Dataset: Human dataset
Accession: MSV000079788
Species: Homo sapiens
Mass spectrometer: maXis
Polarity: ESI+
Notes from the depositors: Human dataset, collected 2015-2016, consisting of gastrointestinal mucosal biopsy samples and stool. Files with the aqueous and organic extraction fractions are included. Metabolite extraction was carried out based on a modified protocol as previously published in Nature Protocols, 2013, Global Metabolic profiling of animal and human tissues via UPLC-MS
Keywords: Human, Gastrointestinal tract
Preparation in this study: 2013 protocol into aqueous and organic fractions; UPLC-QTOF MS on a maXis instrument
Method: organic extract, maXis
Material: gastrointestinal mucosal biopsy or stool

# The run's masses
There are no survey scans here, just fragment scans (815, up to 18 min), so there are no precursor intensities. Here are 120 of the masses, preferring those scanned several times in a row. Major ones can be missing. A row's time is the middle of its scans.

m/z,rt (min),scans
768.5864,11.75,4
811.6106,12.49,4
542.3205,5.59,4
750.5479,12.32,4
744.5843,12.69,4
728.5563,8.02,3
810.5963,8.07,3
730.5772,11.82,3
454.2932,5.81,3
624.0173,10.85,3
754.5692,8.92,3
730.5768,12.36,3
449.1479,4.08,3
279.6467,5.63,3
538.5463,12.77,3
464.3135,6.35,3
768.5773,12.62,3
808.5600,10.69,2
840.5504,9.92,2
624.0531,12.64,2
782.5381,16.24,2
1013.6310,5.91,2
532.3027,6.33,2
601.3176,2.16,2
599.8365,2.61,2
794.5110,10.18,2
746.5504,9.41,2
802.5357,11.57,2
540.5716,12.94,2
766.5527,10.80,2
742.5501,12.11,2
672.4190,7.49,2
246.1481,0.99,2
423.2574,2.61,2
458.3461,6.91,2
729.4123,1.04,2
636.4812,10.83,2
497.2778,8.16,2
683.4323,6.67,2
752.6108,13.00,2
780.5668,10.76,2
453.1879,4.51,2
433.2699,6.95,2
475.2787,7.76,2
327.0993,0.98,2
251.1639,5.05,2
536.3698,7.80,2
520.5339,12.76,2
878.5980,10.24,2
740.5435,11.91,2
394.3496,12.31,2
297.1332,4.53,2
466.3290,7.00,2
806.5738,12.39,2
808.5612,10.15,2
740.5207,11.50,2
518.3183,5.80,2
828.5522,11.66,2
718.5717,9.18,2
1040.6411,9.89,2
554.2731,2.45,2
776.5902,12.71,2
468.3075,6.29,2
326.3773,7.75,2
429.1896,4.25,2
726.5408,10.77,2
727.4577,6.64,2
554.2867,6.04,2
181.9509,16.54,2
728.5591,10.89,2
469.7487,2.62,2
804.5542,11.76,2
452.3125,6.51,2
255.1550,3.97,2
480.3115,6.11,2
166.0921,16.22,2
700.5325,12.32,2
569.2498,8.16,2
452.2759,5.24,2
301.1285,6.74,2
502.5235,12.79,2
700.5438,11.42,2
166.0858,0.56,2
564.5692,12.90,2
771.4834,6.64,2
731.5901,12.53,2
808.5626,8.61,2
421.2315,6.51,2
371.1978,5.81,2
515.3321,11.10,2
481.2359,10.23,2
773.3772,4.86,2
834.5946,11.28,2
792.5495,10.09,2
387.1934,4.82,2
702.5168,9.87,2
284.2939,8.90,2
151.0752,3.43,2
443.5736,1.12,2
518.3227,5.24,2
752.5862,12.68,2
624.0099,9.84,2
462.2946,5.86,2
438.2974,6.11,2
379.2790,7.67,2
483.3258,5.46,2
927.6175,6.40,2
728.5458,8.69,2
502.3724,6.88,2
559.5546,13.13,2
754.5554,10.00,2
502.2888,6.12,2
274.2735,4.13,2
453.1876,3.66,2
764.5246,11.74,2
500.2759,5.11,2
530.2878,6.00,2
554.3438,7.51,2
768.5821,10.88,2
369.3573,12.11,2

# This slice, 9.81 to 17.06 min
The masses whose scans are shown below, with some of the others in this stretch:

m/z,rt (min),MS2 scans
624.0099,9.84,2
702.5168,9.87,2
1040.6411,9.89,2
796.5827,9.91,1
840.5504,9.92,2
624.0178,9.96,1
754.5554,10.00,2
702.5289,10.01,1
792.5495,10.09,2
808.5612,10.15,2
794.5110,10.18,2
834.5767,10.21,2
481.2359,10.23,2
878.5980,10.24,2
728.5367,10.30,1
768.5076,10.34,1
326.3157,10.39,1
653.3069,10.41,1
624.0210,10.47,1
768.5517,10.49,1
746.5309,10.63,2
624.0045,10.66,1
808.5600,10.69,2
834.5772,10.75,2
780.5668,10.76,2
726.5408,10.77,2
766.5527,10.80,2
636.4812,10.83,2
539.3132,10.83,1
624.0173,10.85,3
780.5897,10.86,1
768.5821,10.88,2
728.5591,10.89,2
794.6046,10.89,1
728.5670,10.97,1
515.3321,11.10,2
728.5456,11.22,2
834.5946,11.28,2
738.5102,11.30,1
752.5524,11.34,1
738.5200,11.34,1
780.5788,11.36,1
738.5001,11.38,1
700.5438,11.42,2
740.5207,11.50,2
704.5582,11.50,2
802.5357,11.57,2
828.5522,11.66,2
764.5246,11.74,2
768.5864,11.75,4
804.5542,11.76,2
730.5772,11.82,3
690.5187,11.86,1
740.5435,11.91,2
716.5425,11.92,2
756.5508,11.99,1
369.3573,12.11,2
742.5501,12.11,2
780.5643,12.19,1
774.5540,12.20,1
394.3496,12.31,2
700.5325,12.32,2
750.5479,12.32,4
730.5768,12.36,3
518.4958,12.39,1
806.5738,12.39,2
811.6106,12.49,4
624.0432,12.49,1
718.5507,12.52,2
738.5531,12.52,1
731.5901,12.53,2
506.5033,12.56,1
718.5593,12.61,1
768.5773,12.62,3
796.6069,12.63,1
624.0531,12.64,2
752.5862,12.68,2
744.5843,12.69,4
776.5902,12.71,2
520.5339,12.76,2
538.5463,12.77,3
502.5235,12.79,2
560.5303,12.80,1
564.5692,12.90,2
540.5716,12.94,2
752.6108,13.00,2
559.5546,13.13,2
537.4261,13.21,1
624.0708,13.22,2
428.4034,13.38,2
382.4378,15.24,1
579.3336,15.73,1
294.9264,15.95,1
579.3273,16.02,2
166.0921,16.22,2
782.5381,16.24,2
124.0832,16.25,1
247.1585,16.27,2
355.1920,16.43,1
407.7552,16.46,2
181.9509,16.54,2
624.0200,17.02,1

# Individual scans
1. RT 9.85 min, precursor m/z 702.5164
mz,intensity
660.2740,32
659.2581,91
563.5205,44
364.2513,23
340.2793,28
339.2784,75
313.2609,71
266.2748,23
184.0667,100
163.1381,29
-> Formula: undetermined. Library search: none.

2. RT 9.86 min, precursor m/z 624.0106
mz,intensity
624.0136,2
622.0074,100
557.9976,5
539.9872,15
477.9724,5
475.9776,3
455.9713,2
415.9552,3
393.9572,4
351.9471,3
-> Reads as inorganic or metal-containing ion.

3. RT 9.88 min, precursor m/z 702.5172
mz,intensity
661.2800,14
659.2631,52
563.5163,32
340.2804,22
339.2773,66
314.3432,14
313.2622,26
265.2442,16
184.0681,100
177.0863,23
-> Formula: undetermined. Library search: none.

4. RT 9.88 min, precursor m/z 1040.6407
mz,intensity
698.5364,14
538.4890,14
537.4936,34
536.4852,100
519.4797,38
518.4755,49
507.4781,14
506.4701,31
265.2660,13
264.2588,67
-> Formula: undetermined. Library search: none.

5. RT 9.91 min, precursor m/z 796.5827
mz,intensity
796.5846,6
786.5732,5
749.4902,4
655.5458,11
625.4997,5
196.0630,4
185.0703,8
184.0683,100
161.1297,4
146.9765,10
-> Ion formula C45H83NO8P+; adduct and structure open. Much of the strong signal is not assigned to this ion.

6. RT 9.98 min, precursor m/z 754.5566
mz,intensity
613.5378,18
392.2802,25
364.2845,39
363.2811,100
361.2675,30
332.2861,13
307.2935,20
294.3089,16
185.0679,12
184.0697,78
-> Losses from the precursor: C2H8NO4P to 613.5378. Formula: undetermined. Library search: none.

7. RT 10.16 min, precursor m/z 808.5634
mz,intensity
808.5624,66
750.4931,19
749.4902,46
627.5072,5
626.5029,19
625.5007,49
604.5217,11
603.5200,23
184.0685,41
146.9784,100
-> Best ion formula, uncertain: C42H83NO11P+. A better scan would help confirm this.
Annotated peaks:
749.4902: C39H74O11P+ loss of C3H9N
808.5624: C42H83NO11P+ (precursor)
Structure candidates for C42H82NO11P [M+H]+, most likely first:
28% CCCCCCCCCCCCCCCC(=O)OCC(COP(=O)([O-])OCC[N+](C)(C)C)OC(=O)CCCCCCCC1OOC(CCCCCCCC)O1
72% something else

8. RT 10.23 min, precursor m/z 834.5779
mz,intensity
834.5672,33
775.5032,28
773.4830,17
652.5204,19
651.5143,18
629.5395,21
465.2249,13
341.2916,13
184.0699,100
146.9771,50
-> Best ion formula, uncertain: C44H85NO11P+. A better scan would help confirm this.

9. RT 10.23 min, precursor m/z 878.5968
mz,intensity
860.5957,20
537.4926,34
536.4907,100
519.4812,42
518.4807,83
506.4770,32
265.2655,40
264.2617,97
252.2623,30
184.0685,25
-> Formula: undetermined. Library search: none.

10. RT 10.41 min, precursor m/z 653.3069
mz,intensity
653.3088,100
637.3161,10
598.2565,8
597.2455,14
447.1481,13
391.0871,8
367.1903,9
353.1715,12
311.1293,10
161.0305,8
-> Losses from the precursor: C4H8 to 597.2455. Formula: undetermined. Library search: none.

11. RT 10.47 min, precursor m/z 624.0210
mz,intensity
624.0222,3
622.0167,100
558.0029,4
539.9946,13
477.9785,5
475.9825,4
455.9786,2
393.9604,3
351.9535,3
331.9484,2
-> Reads as inorganic or metal-containing ion.

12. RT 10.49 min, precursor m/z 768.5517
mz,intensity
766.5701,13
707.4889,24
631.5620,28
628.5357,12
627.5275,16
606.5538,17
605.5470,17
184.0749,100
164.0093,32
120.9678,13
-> Best ion formula, uncertain: C41H80NNaO8P+.
Annotated peaks:
120.9678: C2H2O4P+

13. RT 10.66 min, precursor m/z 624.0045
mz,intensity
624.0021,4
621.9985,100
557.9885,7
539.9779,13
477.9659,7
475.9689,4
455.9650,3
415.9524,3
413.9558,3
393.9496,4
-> Reads as inorganic or metal-containing ion.

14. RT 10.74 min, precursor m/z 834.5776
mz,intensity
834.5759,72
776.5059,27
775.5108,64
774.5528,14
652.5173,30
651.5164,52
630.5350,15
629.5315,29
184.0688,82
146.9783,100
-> Losses from the precursor: C3H9N to 775.5108, C2H4O2 to 774.5528. Formula: undetermined. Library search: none.

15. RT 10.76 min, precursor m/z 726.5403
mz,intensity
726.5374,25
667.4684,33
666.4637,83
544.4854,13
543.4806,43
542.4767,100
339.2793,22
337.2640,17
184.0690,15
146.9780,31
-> Tentative formulas, best first: C39H78NNaO7P+, score 0.20. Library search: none.

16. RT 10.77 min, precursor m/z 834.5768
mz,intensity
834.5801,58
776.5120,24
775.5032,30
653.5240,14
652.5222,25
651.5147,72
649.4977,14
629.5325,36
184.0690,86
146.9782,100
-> Losses from the precursor: C3H9N to 775.5032. Formula: undetermined. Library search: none.

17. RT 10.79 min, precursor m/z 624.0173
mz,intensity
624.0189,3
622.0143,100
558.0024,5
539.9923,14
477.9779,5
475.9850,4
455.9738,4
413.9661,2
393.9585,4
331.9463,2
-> Reads as inorganic or metal-containing ion.

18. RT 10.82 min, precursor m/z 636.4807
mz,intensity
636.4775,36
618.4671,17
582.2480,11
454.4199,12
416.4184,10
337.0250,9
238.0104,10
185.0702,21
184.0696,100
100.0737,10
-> Losses from the precursor: H2O to 618.4671. Formula: undetermined. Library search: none.

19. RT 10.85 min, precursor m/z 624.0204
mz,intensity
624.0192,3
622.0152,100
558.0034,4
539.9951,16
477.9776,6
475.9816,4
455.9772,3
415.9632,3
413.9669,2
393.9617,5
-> Reads as inorganic or metal-containing ion.

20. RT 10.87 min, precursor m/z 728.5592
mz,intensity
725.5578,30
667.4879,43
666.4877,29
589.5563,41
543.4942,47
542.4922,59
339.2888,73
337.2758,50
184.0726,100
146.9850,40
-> Ion formula C41H79NO7P+; adduct and structure open. Class: Glycerophospholipids.
Annotated peaks:
146.9850: C4H4O4P+
184.0726: C5H15NO4P+
337.2758: C21H37O3+
339.2888: C21H39O3+
542.4922: C36H64NO2+
589.5563: C39H73O3+
666.4877: C38H69NO6P+

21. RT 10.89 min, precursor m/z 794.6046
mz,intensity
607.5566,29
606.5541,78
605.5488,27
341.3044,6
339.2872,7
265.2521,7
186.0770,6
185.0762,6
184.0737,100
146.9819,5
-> Likely formula C46H84NO7P ([M+H]+, ion C46H85NO7P+).
Annotated peaks:
265.2521: C18H33O+
339.2872: C21H39O3+
341.3044: C21H41O3+
605.5488: C39H73O4+

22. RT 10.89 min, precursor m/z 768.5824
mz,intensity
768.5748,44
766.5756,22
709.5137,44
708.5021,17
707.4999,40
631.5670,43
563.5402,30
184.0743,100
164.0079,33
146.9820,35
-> Best ion formula, uncertain: C44H83NO7P+. A better scan would help confirm this.
Annotated peaks:
563.5402: C37H71O3+
631.5670: C41H75O4+
709.5137: C41H74O7P+ loss of C3H9N

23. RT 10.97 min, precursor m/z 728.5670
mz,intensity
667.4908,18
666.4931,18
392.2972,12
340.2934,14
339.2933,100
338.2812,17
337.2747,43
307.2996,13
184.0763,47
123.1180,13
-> Small ions: 123.1180 C9H15+. Formula: undetermined. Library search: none.

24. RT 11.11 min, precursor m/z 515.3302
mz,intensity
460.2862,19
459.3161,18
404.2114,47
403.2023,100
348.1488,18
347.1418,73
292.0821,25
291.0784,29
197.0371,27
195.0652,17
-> Likely formula C31H47O4P ([M+H]+, ion C31H48O4P+). A better scan would help confirm this.
Annotated peaks:
291.0784: C15H16O4P+
347.1418: C19H24O4P+
403.2023: C23H32O4P+
Structure candidates for C31H47O4P [M+H]+, most likely first:
5% CC(=O)CP(=O)(Oc1ccc(C(C)(C)C)cc1C(C)(C)C)Oc1ccc(C(C)(C)C)cc1C(C)(C)C (in silico)
5% CC(C)(C)c1cc2c(c(C(C)(C)C)c1)OP(=O)(O)Oc1c(cc(C(C)(C)C)cc1C(C)(C)C)CCC2
90% something else

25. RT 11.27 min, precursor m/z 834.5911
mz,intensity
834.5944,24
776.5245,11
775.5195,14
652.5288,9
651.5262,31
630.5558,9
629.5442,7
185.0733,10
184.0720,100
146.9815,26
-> Likely formula C48H84NO8P ([M+H]+, ion C48H85NO8P+). Class: Glycerophospholipids. A better scan would help confirm this.
Annotated peaks:
184.0720: C5H15NO4P+
775.5195: C45H76O8P+ loss of C3H9N
776.5245: C44H75NO8P+ loss of C4H10
834.5944: C48H85NO8P+ (precursor)

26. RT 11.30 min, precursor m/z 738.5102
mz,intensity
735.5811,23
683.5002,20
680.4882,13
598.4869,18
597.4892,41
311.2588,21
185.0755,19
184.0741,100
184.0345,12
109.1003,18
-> Best ion formula, uncertain: C41H73NO8P+. Class: Glycerophospholipids.
Annotated peaks:
109.1003: C8H13+
311.2588: C19H35O3+
597.4892: C39H65O4+
683.5002: C39H72O7P+ loss of C2HNO

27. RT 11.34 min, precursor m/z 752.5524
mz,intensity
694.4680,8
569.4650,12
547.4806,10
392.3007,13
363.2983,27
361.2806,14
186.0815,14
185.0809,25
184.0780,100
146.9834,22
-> Best ion formula, uncertain: C43H79NO7P+. A better scan would help confirm this.

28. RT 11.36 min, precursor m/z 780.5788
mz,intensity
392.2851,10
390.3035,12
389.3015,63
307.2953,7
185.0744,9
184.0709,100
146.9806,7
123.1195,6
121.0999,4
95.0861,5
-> Ion formula C45H83NO7P+; adduct and structure open.

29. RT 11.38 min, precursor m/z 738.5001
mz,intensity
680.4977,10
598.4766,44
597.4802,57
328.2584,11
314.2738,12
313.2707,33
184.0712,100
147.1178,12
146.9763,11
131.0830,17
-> Best ion formula, uncertain: C41H73NO8P+. Class: Glycerophospholipids.
Annotated peaks:
147.1178: C11H15+
313.2707: C19H37O3+
680.4977: C39H71NO6P+ loss of C2H2O2

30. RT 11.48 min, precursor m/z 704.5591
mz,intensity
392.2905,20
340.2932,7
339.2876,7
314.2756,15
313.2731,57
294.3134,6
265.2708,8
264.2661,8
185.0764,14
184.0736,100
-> [M+H]+ of PC O-31:1, C39H78NO7P (rule-based lipid annotation).
Annotated peaks:
184.0736: C5H15NO4P+
264.2661: C18H34N+
294.3134: C20H40N+
313.2731: C19H37O3+
339.2876: C21H39O3+
392.2905: C20H43NO4P+

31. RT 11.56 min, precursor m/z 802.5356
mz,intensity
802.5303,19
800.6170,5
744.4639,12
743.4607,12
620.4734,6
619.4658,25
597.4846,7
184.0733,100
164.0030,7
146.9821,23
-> Likely formula C46H76NO8P ([M+H]+, ion C46H77NO8P+). Class: Glycerophospholipids.
Annotated peaks:
184.0733: C5H15NO4P+
743.4607: C43H68O8P+ loss of C3H9N
744.4639: C42H67NO8P+ loss of C4H10
802.5303: C46H77NO8P+ (precursor)

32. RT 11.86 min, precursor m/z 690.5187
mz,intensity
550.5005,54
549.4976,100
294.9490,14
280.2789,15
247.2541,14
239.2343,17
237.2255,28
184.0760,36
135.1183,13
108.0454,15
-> Losses from the precursor: C2H8NO4P to 549.4976. Small ions: 135.1183 C10H15+. Tentative formulas, best first: C41H73NO5P+, score 0.09. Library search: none.

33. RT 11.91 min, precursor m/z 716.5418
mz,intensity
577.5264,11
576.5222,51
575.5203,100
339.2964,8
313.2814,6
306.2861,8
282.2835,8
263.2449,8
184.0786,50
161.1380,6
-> Losses from the precursor: C2H8NO4P to 575.5203. Formula: undetermined. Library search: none.

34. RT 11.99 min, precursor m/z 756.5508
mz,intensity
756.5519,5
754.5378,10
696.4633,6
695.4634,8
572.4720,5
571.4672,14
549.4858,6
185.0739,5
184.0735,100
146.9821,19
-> Likely formula C42H78NO8P ([M+H]+, ion C42H79NO8P+).
Annotated peaks:
184.0735: C5H15NO4P+
549.4858: C35H65O4+
571.4672: C37H63O4+
756.5519: C42H79NO8P+ (precursor)

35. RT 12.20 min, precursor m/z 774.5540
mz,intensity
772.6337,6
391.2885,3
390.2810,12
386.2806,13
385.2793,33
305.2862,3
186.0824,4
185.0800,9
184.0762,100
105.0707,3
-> Tentatively the lipid PC 34:2;O (C42H80NO9P, [M+H]+). A better scan would help confirm this.
Annotated peaks:
184.0762: C12H10NO+

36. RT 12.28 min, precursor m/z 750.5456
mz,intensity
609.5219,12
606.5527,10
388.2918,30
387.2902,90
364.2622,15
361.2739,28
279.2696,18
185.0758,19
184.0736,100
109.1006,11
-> Best ion formula, uncertain: C43H77NO7P+. A better scan would help confirm this.
Annotated peaks:
109.1006: C8H13+
279.2696: C19H35O+
361.2739: C23H37O3+
387.2902: C25H39O3+

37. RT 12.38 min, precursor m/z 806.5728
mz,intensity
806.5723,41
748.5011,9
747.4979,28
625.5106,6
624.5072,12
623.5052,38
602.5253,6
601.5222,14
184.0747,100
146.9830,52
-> Likely formula C46H80NO8P ([M+H]+, ion C46H81NO8P+). A better scan would help confirm this.
Annotated peaks:
146.9830: C4H4O4P+
601.5222: C39H69O4+
747.4979: C43H72O8P+ loss of C3H9N
806.5723: C46H81NO8P+ (precursor)

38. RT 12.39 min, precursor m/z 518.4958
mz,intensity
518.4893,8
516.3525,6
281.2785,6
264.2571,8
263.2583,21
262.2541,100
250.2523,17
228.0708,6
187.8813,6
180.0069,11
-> Best ion formula, uncertain: C34H64NO2+.
Annotated peaks:
250.2523: C17H32N+
262.2541: C18H32N+
518.4893: C34H64NO2+ (precursor)

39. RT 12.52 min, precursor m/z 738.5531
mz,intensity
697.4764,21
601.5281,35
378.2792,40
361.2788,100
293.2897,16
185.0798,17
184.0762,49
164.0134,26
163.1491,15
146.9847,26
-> Small ions: 163.1491 C12H19+. Formula: undetermined. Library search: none.

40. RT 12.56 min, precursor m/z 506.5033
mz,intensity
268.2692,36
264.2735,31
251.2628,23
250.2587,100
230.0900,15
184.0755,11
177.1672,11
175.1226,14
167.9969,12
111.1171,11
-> Small ions: 111.1171 C8H15+. Formula: undetermined. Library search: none.

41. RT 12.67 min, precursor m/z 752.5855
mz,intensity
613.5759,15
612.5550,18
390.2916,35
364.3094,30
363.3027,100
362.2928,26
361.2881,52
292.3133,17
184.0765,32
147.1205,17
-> Tentative formulas, best first: C40H82NO11+, score 0.12; C47H78NO6+, score 0.09. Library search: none.

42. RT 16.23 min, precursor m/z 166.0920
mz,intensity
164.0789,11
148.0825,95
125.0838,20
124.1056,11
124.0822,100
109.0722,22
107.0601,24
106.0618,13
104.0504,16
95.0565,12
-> Losses from the precursor: H2O to 148.0825, C2H2O to 124.0822. Formula: undetermined. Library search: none.

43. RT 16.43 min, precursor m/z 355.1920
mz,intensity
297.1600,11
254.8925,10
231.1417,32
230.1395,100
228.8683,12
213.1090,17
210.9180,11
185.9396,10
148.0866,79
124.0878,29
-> Formula: undetermined. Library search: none.

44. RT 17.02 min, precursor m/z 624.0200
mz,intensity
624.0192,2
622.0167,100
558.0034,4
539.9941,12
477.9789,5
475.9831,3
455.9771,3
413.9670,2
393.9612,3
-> Reads as inorganic or metal-containing ion.

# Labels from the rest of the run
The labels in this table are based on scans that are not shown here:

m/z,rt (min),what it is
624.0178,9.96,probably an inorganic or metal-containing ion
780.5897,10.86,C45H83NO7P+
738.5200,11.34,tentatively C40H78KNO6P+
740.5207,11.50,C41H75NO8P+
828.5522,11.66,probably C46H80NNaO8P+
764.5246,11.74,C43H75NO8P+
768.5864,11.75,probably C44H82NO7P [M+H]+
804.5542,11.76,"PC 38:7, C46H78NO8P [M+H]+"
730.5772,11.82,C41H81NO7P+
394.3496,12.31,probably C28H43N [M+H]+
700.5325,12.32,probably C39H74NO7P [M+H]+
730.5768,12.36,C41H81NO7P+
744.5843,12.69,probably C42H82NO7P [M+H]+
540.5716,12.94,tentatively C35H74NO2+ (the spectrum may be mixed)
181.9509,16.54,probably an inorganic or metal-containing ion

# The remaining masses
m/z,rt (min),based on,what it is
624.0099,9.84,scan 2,probably an inorganic or metal-containing ion
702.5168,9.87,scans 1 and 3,unknown
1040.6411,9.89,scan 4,unknown
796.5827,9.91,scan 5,probably C45H83NO8P+ (the spectrum may be mixed)
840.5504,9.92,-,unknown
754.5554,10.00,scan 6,unknown
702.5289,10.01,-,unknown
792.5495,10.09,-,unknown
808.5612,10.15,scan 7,tentatively C42H83NO11P+
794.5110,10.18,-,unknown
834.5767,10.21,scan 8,tentatively C44H85NO11P+
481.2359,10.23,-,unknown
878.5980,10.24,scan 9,unknown
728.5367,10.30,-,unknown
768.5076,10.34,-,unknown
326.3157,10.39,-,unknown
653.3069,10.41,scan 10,unknown
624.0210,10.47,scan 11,probably an inorganic or metal-containing ion
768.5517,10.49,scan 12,tentatively C41H80NNaO8P+
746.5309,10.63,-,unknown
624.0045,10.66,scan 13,probably an inorganic or metal-containing ion
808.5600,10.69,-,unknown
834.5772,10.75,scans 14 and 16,unknown
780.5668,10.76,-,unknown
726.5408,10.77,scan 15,unknown
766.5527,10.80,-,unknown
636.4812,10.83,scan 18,unknown
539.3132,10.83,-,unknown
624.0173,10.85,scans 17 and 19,probably an inorganic or metal-containing ion
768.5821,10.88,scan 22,tentatively C44H83NO7P+
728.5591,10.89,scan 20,C41H79NO7P+
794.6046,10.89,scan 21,probably C46H84NO7P [M+H]+
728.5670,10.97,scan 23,unknown
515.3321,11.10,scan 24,probably C31H47O4P [M+H]+
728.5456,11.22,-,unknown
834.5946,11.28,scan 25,probably C48H84NO8P [M+H]+
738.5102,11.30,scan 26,tentatively C41H73NO8P+
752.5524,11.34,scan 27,tentatively C43H79NO7P+
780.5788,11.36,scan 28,probably C45H83NO7P+
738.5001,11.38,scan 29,tentatively C41H73NO8P+
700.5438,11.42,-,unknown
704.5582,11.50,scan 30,"PC O-31:1, C39H78NO7P [M+H]+"
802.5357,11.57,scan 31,probably C46H76NO8P [M+H]+
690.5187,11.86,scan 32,unknown
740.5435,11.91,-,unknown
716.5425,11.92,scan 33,unknown
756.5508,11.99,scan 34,probably C42H78NO8P [M+H]+
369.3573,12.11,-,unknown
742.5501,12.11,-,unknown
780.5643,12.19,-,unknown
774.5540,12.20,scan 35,"tentatively PC 34:2;O, C42H80NO9P [M+H]+"
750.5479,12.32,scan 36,tentatively C43H77NO7P+
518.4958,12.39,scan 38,tentatively C34H64NO2+
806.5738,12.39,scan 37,probably C46H80NO8P [M+H]+
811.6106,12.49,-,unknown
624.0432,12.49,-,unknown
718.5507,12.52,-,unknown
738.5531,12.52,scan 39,unknown
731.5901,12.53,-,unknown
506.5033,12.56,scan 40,unknown
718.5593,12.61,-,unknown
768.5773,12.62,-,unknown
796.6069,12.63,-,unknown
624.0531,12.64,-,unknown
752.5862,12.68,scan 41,unknown
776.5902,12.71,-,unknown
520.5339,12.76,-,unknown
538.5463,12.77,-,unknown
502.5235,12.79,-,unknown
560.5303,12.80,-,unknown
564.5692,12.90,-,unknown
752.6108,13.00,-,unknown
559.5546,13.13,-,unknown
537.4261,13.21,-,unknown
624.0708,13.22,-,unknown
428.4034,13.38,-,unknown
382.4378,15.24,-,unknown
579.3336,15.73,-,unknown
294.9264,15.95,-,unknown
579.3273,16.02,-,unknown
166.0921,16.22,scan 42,unknown
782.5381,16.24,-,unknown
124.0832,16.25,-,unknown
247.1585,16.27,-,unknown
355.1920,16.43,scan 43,unknown
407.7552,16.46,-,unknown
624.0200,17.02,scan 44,probably an inorganic or metal-containing ion